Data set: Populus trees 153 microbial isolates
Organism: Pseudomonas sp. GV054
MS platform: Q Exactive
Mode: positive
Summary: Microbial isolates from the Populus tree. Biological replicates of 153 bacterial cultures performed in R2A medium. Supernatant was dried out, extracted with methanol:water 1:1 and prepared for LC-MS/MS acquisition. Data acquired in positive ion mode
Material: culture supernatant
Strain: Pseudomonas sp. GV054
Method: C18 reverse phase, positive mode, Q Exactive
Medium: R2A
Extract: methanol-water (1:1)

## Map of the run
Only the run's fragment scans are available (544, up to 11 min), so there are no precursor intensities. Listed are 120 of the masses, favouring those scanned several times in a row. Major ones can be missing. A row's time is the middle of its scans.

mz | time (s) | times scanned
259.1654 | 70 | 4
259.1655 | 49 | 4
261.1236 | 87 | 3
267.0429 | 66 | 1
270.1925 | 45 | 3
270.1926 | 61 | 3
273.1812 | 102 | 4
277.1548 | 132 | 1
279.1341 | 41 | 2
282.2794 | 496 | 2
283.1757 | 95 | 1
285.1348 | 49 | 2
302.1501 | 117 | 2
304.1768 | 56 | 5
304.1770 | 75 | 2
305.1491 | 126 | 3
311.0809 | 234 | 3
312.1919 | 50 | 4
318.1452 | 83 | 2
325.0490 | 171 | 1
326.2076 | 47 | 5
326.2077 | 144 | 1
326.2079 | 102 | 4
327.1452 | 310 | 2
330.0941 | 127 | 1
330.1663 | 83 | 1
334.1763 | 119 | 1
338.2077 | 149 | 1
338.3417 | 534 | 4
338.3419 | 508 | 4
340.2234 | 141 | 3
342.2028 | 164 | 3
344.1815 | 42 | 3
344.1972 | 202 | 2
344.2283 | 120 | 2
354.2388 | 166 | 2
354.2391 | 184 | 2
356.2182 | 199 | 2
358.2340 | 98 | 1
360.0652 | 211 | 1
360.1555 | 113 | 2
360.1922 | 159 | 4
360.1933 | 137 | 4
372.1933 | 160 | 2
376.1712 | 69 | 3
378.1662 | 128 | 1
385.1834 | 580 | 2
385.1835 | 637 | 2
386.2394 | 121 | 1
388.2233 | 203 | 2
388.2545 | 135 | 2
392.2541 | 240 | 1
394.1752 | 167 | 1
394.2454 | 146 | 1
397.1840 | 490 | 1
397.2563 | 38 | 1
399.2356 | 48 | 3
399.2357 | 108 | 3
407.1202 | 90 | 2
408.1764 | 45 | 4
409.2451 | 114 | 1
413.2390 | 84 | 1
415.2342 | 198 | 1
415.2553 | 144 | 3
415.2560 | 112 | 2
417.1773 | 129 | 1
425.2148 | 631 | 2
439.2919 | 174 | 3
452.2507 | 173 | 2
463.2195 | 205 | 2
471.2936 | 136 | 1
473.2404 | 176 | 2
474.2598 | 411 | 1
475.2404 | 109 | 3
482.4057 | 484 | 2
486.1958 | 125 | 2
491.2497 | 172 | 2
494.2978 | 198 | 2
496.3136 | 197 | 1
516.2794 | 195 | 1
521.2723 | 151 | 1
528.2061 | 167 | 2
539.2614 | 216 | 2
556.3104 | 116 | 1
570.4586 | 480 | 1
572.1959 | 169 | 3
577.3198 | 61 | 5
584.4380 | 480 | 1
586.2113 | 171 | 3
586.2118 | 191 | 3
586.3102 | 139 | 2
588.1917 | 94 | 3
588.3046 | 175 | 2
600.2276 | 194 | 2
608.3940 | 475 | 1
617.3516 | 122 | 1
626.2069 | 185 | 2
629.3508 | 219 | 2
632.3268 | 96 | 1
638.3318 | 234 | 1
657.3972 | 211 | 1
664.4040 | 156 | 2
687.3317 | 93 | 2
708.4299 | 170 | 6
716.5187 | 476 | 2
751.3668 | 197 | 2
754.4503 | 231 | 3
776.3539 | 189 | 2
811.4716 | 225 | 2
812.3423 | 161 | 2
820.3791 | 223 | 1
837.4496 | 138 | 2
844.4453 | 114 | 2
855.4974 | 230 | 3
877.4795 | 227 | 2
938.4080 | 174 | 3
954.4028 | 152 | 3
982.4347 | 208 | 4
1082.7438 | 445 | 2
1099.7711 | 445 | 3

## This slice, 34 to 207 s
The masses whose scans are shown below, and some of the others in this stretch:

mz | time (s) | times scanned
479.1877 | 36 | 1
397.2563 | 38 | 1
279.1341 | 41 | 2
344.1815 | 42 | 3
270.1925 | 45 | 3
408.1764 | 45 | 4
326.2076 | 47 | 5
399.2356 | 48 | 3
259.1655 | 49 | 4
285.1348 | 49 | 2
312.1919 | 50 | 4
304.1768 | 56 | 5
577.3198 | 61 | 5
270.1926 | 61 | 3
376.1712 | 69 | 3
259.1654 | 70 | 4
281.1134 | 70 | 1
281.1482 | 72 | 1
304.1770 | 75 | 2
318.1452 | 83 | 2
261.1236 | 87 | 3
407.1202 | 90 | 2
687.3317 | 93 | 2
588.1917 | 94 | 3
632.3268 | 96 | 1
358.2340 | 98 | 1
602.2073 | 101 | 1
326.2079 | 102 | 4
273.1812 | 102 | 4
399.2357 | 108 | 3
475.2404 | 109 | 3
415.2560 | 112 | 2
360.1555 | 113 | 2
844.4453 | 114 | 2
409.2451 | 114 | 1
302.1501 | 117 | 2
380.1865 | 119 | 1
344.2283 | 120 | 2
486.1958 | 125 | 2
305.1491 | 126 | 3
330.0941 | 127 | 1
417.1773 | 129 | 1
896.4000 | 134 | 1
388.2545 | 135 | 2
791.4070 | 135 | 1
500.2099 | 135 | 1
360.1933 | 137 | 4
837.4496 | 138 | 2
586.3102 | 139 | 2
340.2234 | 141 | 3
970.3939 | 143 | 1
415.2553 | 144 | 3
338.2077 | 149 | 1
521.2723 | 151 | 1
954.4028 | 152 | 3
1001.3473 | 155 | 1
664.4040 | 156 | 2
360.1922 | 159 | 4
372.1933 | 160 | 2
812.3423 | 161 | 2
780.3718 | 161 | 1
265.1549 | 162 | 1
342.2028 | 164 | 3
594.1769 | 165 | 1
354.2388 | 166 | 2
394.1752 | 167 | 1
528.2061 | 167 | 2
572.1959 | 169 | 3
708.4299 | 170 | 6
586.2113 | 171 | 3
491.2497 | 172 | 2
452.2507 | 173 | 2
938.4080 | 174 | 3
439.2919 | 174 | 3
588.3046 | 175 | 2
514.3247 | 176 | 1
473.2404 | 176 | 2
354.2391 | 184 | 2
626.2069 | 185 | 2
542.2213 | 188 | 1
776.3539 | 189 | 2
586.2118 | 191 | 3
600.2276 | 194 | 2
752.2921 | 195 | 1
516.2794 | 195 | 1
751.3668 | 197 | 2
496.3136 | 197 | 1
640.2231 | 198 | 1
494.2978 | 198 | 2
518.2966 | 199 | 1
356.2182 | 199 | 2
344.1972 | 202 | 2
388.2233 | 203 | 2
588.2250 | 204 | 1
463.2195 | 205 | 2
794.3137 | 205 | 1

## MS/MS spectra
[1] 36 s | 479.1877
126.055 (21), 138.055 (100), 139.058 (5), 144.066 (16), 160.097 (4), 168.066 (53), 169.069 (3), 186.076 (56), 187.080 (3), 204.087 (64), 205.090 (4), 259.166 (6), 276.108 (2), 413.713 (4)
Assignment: Peaks explained: 204.087 C8H14NO5+, 138.055 C7H8NO2+. [M+H-H2O]+ of C19H32N2O13; probably (NAG)(NAM)-None, CC(=O)NC1C(OC2C(CO)OC(O)C(NC(C)=O)C2OC(C)C(=O)O)OC(CO)C(O)C1O or a near isomer.
Possible structures (probability):
(NAG)(NAM)-None, CC(=O)NC1C(OC2C(CO)OC(O)C(NC(C)=O)C2OC(C)C(=O)O)OC(CO)C(O)C1O as [M+H-H2O]+ 0.48
(NAG)(anNAM)-None, CC(=O)NC1C(OC2C3COC(O3)C(NC(C)=O)C2OC(C)C(=O)O)OC(CO)C(O)C1O as [M+H]+ 0.07
beta-MurNAc-(1->4)-GlcpNAc, CC(=O)NC1C(O)OC(CO)C(OC2OC(CO)C(O)C(OC(C)C(=O)O)C2NC(C)=O)C1O as [M+H-H2O]+ 0.07
CC(=O)NC1C(OC(=O)C(C)OC2C(O)C(CO)OC(O)C2NC(C)=O)OC(CO)C(O)C1O as [M+H-H2O]+ 0.03
something else 0.35

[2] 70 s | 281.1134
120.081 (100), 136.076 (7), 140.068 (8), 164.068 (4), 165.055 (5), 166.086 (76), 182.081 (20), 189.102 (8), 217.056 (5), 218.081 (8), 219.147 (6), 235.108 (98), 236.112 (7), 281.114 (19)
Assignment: Precursor loses CH2O2 to 235.108. Assigned ions: 235.108 C12H15N2O3+, 218.081 C12H12NO3+, 189.102 C11H13N2O+, 182.081 C9H12NO3+, 166.086 C9H12NO2+, 120.081 C8H10N+. [M+H]+ of C13H16N2O5; probably Asp-Phe, NC(CC(=O)O)C(=O)NC(Cc1ccccc1)C(=O)O or a near isomer.

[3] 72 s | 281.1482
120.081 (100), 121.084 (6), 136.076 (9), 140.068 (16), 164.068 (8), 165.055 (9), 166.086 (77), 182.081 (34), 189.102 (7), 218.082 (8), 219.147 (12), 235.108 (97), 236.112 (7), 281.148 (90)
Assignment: C12H22N2NaO4+; most likely C12H22N2O4 as [M+Na]+. No structure assigned. Another ion of the same compound would help confirm this.

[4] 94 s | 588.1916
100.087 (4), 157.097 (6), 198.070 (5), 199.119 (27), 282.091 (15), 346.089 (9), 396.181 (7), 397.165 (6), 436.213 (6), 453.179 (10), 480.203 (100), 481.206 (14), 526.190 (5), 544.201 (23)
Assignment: Precursor loses CO2 to 544.201. Fragments with one fitting formula: 157.097 C7H13N2O2+. Candidate ion formulas, none certain: C30H30N5O6S+ 0.09.

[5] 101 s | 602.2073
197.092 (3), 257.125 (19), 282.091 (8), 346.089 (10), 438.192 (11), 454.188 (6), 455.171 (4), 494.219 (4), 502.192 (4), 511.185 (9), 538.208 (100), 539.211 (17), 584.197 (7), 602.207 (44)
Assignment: Unassigned.

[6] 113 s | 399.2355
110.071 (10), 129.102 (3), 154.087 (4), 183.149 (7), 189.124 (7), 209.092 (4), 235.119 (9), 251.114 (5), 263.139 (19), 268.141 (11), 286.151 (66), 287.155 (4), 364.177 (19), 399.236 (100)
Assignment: Assigned product ions: 286.151 C11H20N5O4+, 268.141 C11H18N5O3+, 263.139 C14H19N2O3+, 110.071 C5H8N3+. Best ion formula, uncertain: C17H31N6O5+.

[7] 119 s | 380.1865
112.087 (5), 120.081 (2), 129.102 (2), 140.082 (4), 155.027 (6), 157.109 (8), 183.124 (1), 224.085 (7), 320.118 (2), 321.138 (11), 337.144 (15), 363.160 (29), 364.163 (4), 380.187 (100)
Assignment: Precursor loses NH3 to 363.160. Fragments with one fitting formula: 157.109 C6H13N4O+, 140.082 C6H10N3O+, 129.102 C6H13N2O+, 120.081 C8H10N+, 112.087 C5H10N3+. Candidate ion formulas, none certain: C16H26N7O2S+ 0.31.

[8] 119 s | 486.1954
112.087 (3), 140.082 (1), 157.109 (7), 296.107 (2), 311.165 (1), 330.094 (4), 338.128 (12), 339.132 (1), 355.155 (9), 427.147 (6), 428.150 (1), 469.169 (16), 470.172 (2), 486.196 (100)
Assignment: Precursor loses NH3 to 469.169. Fragments with one fitting formula: 157.109 C6H13N4O+, 140.082 C6H10N3O+, 112.087 C5H10N3+.

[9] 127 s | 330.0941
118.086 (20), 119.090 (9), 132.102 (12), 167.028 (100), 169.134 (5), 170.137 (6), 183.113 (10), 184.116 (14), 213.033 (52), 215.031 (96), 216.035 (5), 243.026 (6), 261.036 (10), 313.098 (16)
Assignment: Fragments with one fitting formula: 132.102 C6H14NO2+, 118.086 C5H12NO2+. Candidate ion formulas, none certain: C13H20N3O3S2+ 0.27.

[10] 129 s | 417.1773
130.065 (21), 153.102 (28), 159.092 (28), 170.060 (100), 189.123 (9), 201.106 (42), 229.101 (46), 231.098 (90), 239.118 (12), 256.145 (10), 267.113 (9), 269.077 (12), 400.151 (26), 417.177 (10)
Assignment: Precursor loses NH3 to 400.151. Assigned ions: 231.098 C9H15N2O5+, 170.060 C11H8NO+. Tentatively NC(Cc1c[nH]c2ccccc12)C(=O)N1CCCC1C(=O)NC(CC(=O)O)C(=O)O or a related isomer (C20H24N4O6, [M+H]+).
Possible structures for C20H24N4O6 [M+H]+ (probability):
NC(Cc1c[nH]c2ccccc12)C(=O)N1CCCC1C(=O)NC(CC(=O)O)C(=O)O 0.37
something else 0.63

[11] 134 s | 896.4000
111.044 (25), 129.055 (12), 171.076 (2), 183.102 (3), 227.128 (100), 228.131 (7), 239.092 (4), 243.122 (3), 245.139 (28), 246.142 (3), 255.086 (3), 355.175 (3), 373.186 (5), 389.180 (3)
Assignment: Fragments with one fitting formula: 129.055 C6H9O3+, 111.044 C6H7O2+.

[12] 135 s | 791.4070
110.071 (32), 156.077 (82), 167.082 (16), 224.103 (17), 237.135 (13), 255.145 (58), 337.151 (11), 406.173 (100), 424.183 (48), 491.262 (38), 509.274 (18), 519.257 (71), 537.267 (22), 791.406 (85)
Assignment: Fragments with one fitting formula: 167.082 C8H11N2O2+, 156.077 C6H10N3O2+, 110.071 C5H8N3+.

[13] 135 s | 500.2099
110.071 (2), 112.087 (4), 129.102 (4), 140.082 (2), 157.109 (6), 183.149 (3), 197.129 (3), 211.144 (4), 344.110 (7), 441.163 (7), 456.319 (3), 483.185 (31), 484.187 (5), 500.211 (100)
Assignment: Precursor loses NH3 to 483.185. Fragments with one fitting formula: 157.109 C6H13N4O+, 140.082 C6H10N3O+, 129.102 C6H13N2O+, 112.087 C5H10N3+, 110.071 C5H8N3+. Candidate ion formulas, none certain: C25H28F2N5O4+ 0.11.

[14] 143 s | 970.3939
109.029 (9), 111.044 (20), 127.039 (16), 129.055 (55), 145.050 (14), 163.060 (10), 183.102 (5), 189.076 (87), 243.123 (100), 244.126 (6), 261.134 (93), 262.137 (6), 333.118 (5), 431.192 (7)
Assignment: Fragments with one fitting formula: 163.060 C6H11O5+, 145.050 C6H9O4+, 129.055 C6H9O3+, 127.039 C6H7O3+, 111.044 C6H7O2+.

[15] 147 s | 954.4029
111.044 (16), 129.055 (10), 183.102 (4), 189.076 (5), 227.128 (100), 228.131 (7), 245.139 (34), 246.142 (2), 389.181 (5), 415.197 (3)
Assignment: Fragments with one fitting formula: 129.055 C6H9O3+, 111.044 C6H7O2+.

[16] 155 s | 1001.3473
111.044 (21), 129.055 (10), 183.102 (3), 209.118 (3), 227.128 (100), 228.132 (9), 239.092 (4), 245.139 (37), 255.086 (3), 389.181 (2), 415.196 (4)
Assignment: Fragments with one fitting formula: 129.055 C6H9O3+, 111.044 C6H7O2+.

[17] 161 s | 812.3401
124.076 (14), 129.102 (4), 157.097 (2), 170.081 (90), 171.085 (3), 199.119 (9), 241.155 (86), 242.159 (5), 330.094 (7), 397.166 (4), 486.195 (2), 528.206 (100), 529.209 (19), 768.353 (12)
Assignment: Fragments with one fitting formula: 170.081 C8H12NO3+, 124.076 C7H10NO+.

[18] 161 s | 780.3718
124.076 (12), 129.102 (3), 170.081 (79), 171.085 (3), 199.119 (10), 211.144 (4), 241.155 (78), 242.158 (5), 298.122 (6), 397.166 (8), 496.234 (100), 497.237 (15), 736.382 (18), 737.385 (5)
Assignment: Precursor loses CO2 to 736.382. Fragments with one fitting formula: 170.081 C8H12NO3+, 124.076 C7H10NO+.

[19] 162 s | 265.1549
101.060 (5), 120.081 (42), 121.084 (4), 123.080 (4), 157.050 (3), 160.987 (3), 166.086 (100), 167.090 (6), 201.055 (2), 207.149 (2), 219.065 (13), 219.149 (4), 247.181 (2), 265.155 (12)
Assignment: Fragments: 219.149 C13H19N2O+, 166.086 C9H12NO2+, 120.081 C8H10N+, 101.060 C5H9O2+. Tentatively 2-(5-aminopentanoylamino)-3-phenylpropanoic acid, NCCCCC(=O)NC(Cc1ccccc1)C(=O)O or a related isomer (C14H20N2O3, [M+H]+).
Possible structures for C14H20N2O3 [M+H]+ (probability):
2-(5-aminopentanoylamino)-3-phenylpropanoic acid, NCCCCC(=O)NC(Cc1ccccc1)C(=O)O 0.12
2-(4-aminopentanoylamino)-3-phenylpropanoic acid, CC(N)CCC(=O)NC(Cc1ccccc1)C(=O)O 0.11
2-[(4-amino-2-methylbutanoyl)amino]-3-phenylpropanoic acid, CC(CCN)C(=O)NC(Cc1ccccc1)C(=O)O 0.04
something else 0.73

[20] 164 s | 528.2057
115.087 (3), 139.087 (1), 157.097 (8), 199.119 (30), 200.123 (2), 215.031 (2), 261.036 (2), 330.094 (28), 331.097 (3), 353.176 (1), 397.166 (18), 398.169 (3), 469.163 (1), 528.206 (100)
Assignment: Assigned product ions: 330.094 C13H20N3O3S2+, 199.119 C8H15N4O2+. Tentatively Pseudotetratide A, CSCCC(NC(=O)c1csc(C2CCCN2C(=O)C(CCCNC(=N)N)NC(C)=O)n1)C(=O)O or a related isomer (C21H33N7O5S2, [M+H]+).
Possible structures for C21H33N7O5S2 [M+H]+ (probability):
Pseudotetratide A, CSCCC(NC(=O)c1csc(C2CCCN2C(=O)C(CCCNC(=N)N)NC(C)=O)n1)C(=O)O 0.37
something else 0.63

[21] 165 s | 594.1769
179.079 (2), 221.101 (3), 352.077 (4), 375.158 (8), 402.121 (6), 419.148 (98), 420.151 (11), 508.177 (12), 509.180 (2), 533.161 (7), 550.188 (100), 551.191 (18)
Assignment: Precursor loses CO2 to 550.188, C3H2O3 to 508.177. C22H33N7NaO7S2+; most likely C22H33N7O7S2 as [M+Na]+. No structure assigned. Another ion of the same compound would help confirm this.

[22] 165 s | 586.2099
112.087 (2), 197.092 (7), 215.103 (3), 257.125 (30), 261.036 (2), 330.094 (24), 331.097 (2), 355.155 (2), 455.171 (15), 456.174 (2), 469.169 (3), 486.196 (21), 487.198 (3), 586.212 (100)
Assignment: Fragments with one fitting formula: 112.087 C5H10N3+.

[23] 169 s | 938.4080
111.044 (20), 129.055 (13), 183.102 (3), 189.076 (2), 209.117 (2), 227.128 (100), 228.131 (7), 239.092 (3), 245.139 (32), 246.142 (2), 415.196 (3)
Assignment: Fragments with one fitting formula: 129.055 C6H9O3+, 111.044 C6H7O2+.

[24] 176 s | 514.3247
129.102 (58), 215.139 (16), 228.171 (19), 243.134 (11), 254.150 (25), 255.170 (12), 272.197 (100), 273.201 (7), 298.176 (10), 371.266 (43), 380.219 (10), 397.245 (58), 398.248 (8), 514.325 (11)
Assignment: Assigned ions: 397.245 C19H33N4O5+, 272.197 C13H26N3O3+, 129.102 C6H13N2O+. Tentatively CC(C)C(NC(=O)NC(C(=O)NC1CCCCNC(=O)CC(O)C(C(C)C)NC1=O)C(C)C)C(=O)O or a related isomer (C24H43N5O7, [M+H]+).
Possible structures for C24H43N5O7 [M+H]+ (probability):
CC(C)C(NC(=O)NC(C(=O)NC1CCCCNC(=O)CC(O)C(C(C)C)NC1=O)C(C)C)C(=O)O 0.29
something else 0.71

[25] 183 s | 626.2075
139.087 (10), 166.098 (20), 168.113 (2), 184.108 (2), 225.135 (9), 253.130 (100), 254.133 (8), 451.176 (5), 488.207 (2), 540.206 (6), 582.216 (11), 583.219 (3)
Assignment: Precursor loses CO2 to 582.216. Fragments with one fitting formula: 166.098 C8H12N3O+, 139.087 C7H11N2O+.

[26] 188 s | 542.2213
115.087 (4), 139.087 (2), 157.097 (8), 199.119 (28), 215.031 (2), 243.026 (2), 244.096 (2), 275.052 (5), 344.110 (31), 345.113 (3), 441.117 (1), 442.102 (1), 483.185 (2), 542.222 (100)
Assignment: Fragments with one fitting formula: 157.097 C7H13N2O2+, 139.087 C7H11N2O+, 115.087 C5H11N2O+. Candidate ion formulas, none certain: C22H36N7O5S2+ 0.12.

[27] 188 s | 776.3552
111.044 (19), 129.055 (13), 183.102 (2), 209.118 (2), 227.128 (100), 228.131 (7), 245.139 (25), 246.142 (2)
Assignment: Fragments with one fitting formula: 129.055 C6H9O3+, 111.044 C6H7O2+.

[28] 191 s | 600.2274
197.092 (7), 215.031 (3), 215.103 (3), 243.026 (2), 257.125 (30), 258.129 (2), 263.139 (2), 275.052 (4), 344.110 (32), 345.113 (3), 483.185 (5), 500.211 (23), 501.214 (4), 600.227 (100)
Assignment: Not annotated.

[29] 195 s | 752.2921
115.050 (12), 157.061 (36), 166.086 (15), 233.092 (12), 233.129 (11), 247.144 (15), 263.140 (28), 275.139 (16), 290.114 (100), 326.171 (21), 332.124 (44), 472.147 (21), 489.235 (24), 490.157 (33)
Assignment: Fragments with one fitting formula: 157.061 C6H9N2O3+, 115.050 C4H7N2O2+.

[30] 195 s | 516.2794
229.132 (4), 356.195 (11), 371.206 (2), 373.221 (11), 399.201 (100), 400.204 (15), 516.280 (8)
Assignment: Tentatively syringolin A, CC(C)C1C=CC(=O)NCCC=CC(NC(=O)C(NC(=O)NC(C(=O)O)C(C)C)C(C)C)C(=O)N1 or a related isomer (C24H39N5O6, [M+Na]+).

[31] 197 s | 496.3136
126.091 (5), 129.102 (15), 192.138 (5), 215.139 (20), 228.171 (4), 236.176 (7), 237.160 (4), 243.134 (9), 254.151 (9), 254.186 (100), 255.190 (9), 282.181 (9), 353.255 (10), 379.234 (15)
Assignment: Assigned ions: 379.234 C19H31N4O4+, 254.186 C13H24N3O2+, 215.139 C10H19N2O3+, 129.102 C6H13N2O+. Tentatively Syringolin B, CC(C)C1C=CC(=O)NCCCCC(NC(=O)C(NC(=O)NC(C(=O)O)C(C)C)C(C)C)C(=O)N1 or a related isomer (C24H41N5O6, [M+H]+).

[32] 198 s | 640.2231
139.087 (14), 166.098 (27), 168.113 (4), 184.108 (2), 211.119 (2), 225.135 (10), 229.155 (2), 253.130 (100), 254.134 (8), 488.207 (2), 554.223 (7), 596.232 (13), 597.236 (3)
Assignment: Precursor loses CO2 to 596.232. Fragments with one fitting formula: 166.098 C8H12N3O+, 139.087 C7H11N2O+. Candidate ion formulas, none certain: C23H39N5O14P+ 0.14.

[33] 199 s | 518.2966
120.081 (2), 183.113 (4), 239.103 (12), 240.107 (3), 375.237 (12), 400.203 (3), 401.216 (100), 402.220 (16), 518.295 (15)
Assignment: Appears at about the same time as scan 31, and the two masses fit one molecule, C24H41N5O6, as [M+H]+ there and [M+Na]+ here. Tentatively Syringolin B, CC(C)C1C=CC(=O)NCCCCC(NC(=O)C(NC(=O)NC(C(=O)O)C(C)C)C(C)C)C(=O)N1 or a related isomer (C24H41N5O6, [M+Na]+).

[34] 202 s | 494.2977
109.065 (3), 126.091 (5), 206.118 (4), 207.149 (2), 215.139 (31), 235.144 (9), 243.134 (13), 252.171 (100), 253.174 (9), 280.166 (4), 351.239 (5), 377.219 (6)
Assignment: Comes out with scan 30, and the two masses fit one molecule, C24H39N5O6, as [M+Na]+ there and [M+H]+ here. Peaks explained: 252.171 C13H22N3O2+, 243.134 C11H19N2O4+, 215.139 C10H19N2O3+. Tentatively syringolin A, CC(C)C1C=CC(=O)NCCC=CC(NC(=O)C(NC(=O)NC(C(=O)O)C(C)C)C(C)C)C(=O)N1 or a related isomer (C24H39N5O6, [M+H]+).

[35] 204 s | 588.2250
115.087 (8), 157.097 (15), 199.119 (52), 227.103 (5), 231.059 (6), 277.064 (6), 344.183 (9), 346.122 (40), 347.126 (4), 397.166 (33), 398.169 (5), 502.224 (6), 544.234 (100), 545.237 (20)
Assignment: Precursor loses CO2 to 544.234. Fragments with one fitting formula: 157.097 C7H13N2O2+, 115.087 C5H11N2O+.

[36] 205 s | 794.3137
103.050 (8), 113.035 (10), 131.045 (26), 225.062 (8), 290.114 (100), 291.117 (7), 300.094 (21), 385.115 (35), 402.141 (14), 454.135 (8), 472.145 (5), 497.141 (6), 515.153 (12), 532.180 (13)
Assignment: Fragments with one fitting formula: 113.035 C4H5N2O2+, 103.050 C3H7N2O2+.

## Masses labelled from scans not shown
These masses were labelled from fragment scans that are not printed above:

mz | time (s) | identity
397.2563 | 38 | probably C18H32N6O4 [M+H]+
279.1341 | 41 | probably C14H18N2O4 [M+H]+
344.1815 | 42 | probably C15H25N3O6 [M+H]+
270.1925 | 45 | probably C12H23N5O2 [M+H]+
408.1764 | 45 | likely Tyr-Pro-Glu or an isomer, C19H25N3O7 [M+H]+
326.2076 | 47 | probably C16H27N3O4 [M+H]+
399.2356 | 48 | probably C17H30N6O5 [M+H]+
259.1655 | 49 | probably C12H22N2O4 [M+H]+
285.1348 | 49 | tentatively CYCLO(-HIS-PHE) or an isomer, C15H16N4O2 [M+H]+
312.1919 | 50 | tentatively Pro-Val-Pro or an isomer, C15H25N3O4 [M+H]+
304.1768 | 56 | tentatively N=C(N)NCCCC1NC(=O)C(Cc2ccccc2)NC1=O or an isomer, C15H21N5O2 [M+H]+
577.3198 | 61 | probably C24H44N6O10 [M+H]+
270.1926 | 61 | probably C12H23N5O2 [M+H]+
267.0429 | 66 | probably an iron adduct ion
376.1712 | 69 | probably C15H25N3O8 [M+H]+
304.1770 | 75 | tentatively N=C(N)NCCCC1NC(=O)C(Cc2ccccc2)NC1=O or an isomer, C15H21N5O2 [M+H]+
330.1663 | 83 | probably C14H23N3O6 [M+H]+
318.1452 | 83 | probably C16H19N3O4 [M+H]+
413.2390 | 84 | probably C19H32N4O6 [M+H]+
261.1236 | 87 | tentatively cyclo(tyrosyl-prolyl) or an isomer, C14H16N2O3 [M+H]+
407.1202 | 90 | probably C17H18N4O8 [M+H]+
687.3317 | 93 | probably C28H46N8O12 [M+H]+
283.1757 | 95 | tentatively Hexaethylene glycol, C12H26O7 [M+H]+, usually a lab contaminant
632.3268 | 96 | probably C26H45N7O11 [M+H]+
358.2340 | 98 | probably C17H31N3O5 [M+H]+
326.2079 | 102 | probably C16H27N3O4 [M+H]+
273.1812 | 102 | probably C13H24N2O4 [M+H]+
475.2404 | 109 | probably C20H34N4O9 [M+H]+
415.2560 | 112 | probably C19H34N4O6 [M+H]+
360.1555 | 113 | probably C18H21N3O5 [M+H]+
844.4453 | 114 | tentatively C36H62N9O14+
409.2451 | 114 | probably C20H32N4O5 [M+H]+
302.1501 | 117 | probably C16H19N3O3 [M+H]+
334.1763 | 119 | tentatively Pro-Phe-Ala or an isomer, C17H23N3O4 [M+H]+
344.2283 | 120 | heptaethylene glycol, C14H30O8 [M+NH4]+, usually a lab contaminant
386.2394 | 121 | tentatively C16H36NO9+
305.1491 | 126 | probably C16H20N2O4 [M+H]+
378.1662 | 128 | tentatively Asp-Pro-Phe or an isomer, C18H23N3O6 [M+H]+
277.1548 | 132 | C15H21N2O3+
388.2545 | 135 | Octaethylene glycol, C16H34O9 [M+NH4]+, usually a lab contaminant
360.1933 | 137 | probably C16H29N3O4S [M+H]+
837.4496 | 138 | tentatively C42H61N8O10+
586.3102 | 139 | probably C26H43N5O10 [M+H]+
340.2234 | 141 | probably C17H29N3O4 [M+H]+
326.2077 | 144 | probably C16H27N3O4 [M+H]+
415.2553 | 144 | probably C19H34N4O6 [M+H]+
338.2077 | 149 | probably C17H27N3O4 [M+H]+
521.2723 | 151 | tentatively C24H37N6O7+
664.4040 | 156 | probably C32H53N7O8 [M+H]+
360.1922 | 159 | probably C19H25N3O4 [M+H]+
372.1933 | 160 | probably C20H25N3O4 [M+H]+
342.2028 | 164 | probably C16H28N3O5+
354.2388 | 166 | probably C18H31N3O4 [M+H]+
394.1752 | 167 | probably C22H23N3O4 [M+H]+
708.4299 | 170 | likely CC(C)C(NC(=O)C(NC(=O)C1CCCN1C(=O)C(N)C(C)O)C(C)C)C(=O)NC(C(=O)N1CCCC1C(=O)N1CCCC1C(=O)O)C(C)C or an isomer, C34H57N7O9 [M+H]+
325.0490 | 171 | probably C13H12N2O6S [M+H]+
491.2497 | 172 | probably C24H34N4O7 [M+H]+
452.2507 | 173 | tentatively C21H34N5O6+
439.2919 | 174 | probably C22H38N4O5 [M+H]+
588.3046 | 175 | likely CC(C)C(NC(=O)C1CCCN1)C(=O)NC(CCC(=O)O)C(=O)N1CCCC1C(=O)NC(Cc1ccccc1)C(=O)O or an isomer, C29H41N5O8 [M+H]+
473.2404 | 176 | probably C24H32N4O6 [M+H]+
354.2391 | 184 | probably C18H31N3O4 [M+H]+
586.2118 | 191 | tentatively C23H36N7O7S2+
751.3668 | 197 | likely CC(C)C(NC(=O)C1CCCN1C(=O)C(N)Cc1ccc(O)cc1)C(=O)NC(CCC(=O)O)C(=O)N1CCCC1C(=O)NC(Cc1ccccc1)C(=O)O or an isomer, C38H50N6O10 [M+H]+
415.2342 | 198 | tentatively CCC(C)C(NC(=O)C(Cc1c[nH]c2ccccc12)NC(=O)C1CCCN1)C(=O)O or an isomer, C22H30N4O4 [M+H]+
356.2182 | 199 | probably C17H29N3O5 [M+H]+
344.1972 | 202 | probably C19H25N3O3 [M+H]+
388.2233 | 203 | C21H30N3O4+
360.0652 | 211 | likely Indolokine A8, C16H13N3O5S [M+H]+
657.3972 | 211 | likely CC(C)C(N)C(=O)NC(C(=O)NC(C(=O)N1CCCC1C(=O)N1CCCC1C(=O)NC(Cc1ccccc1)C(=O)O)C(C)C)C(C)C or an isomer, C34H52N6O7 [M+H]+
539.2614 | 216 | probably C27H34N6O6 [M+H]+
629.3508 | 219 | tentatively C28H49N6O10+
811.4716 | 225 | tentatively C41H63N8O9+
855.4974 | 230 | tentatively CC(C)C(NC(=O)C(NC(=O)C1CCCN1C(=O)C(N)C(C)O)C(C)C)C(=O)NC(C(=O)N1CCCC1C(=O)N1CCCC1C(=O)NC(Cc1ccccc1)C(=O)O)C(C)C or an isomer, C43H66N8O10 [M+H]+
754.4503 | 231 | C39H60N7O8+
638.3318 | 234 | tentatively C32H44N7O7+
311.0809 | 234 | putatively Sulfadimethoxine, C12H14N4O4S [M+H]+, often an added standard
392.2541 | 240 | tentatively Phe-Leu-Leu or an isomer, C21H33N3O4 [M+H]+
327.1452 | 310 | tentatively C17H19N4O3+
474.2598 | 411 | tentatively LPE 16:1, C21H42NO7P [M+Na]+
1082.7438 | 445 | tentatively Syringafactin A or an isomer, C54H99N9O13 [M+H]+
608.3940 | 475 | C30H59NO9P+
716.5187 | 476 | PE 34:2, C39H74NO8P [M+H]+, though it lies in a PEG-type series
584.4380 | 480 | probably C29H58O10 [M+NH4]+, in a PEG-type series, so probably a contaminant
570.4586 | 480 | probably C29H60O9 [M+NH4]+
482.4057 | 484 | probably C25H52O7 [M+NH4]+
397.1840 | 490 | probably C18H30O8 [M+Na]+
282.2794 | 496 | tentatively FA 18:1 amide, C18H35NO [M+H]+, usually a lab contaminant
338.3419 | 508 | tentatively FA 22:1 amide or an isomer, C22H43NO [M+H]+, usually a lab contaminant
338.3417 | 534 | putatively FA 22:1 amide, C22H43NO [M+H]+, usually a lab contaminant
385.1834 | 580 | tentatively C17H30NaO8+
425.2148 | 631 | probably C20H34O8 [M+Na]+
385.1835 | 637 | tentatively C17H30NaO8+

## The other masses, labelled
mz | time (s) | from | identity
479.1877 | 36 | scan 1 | likely (NAG)(NAM)-None or an isomer, C19H32N2O13 [M+H-H2O]+
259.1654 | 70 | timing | probably [M+H]+ of the molecule that gives 281.1482 (C12H22N2O4)
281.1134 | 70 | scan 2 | likely Asp-Phe or an isomer, C13H16N2O5 [M+H]+
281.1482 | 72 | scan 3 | probably C12H22N2O4 [M+Na]+
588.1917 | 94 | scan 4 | not assigned
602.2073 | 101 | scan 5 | not assigned
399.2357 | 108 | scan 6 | tentatively C17H31N6O5+
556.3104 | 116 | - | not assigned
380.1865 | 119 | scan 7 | not assigned
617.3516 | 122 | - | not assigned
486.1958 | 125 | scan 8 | not assigned
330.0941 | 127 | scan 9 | not assigned
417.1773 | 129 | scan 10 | tentatively NC(Cc1c[nH]c2ccccc12)C(=O)N1CCCC1C(=O)NC(CC(=O)O)C(=O)O or an isomer, C20H24N4O6 [M+H]+
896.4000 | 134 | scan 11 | not assigned
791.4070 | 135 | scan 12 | not assigned
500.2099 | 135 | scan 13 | not assigned
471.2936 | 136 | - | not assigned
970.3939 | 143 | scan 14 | not assigned
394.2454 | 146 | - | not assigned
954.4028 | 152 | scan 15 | not assigned
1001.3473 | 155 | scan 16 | not assigned
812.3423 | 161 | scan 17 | not assigned
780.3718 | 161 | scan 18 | not assigned
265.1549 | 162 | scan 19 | tentatively 2-(5-aminopentanoylamino)-3-phenylpropanoic acid or an isomer, C14H20N2O3 [M+H]+
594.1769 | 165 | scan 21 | probably C22H33N7O7S2 [M+Na]+
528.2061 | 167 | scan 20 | tentatively Pseudotetratide A or an isomer, C21H33N7O5S2 [M+H]+
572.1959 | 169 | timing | probably [M+H]+ of the molecule that gives 594.1769 (C22H33N7O7S2)
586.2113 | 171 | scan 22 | not assigned
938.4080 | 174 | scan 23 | not assigned
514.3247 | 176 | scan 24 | tentatively CC(C)C(NC(=O)NC(C(=O)NC1CCCCNC(=O)CC(O)C(C(C)C)NC1=O)C(C)C)C(=O)O or an isomer, C24H43N5O7 [M+H]+
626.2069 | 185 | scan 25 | not assigned
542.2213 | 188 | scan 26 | not assigned
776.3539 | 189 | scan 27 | not assigned
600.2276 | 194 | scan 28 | not assigned
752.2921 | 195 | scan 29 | not assigned
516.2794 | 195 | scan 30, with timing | probably [M+Na]+ of the molecule that gives 494.2978 (tentatively syringolin A or an isomer)
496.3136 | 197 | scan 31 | tentatively Syringolin B or an isomer, C24H41N5O6 [M+H]+
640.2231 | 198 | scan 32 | not assigned
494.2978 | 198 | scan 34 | tentatively syringolin A or an isomer, C24H39N5O6 [M+H]+
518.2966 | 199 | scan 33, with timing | probably [M+Na]+ of the molecule that gives 496.3136 (tentatively Syringolin B or an isomer)
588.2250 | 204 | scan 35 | not assigned
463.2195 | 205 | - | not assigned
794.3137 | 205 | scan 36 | not assigned
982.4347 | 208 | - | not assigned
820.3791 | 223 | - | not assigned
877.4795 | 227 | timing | probably [M+Na]+ of the molecule that gives 855.4974 (C43H66N8O10)
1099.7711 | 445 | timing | probably [M+NH4]+ of the molecule that gives 1082.7438 (tentatively Syringafactin A or an isomer)

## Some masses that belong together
- At 72 s, 2 masses probably come from one molecule, C12H22N2O4: 281.1482 [M+Na]+ and 259.1654 [M+H]+.
- At 165 s, 2 masses probably come from one molecule, C22H33N7O7S2: 594.1769 [M+Na]+ and 572.1959 [M+H]+.
- At 197 s, 2 masses probably come from one molecule, tentatively Syringolin B or an isomer (C24H41N5O6): 496.3136 [M+H]+ and 518.2966 [M+Na]+.
- At 198 s, 2 masses probably come from one molecule, tentatively syringolin A or an isomer (C24H39N5O6): 494.2978 [M+H]+ and 516.2794 [M+Na]+.
- At 230 s, 2 masses probably come from one molecule, tentatively CC(C)C(NC(=O)C(NC(=O)C1CCCN1C(=O)C(N)C(C)O)C(C)C)C(=O)NC(C(=O)N1CCCC1C(=O)N1CCCC1C(=O)NC(Cc1ccccc1)C(=O)O)C(C)C or an isomer (C43H66N8O10): 855.4974 [M+H]+ and 877.4795 [M+Na]+.
- At 445 s, 2 masses probably come from one molecule, tentatively Syringafactin A or an isomer (C54H99N9O13): 1082.7438 [M+H]+ and 1099.7711 [M+NH4]+.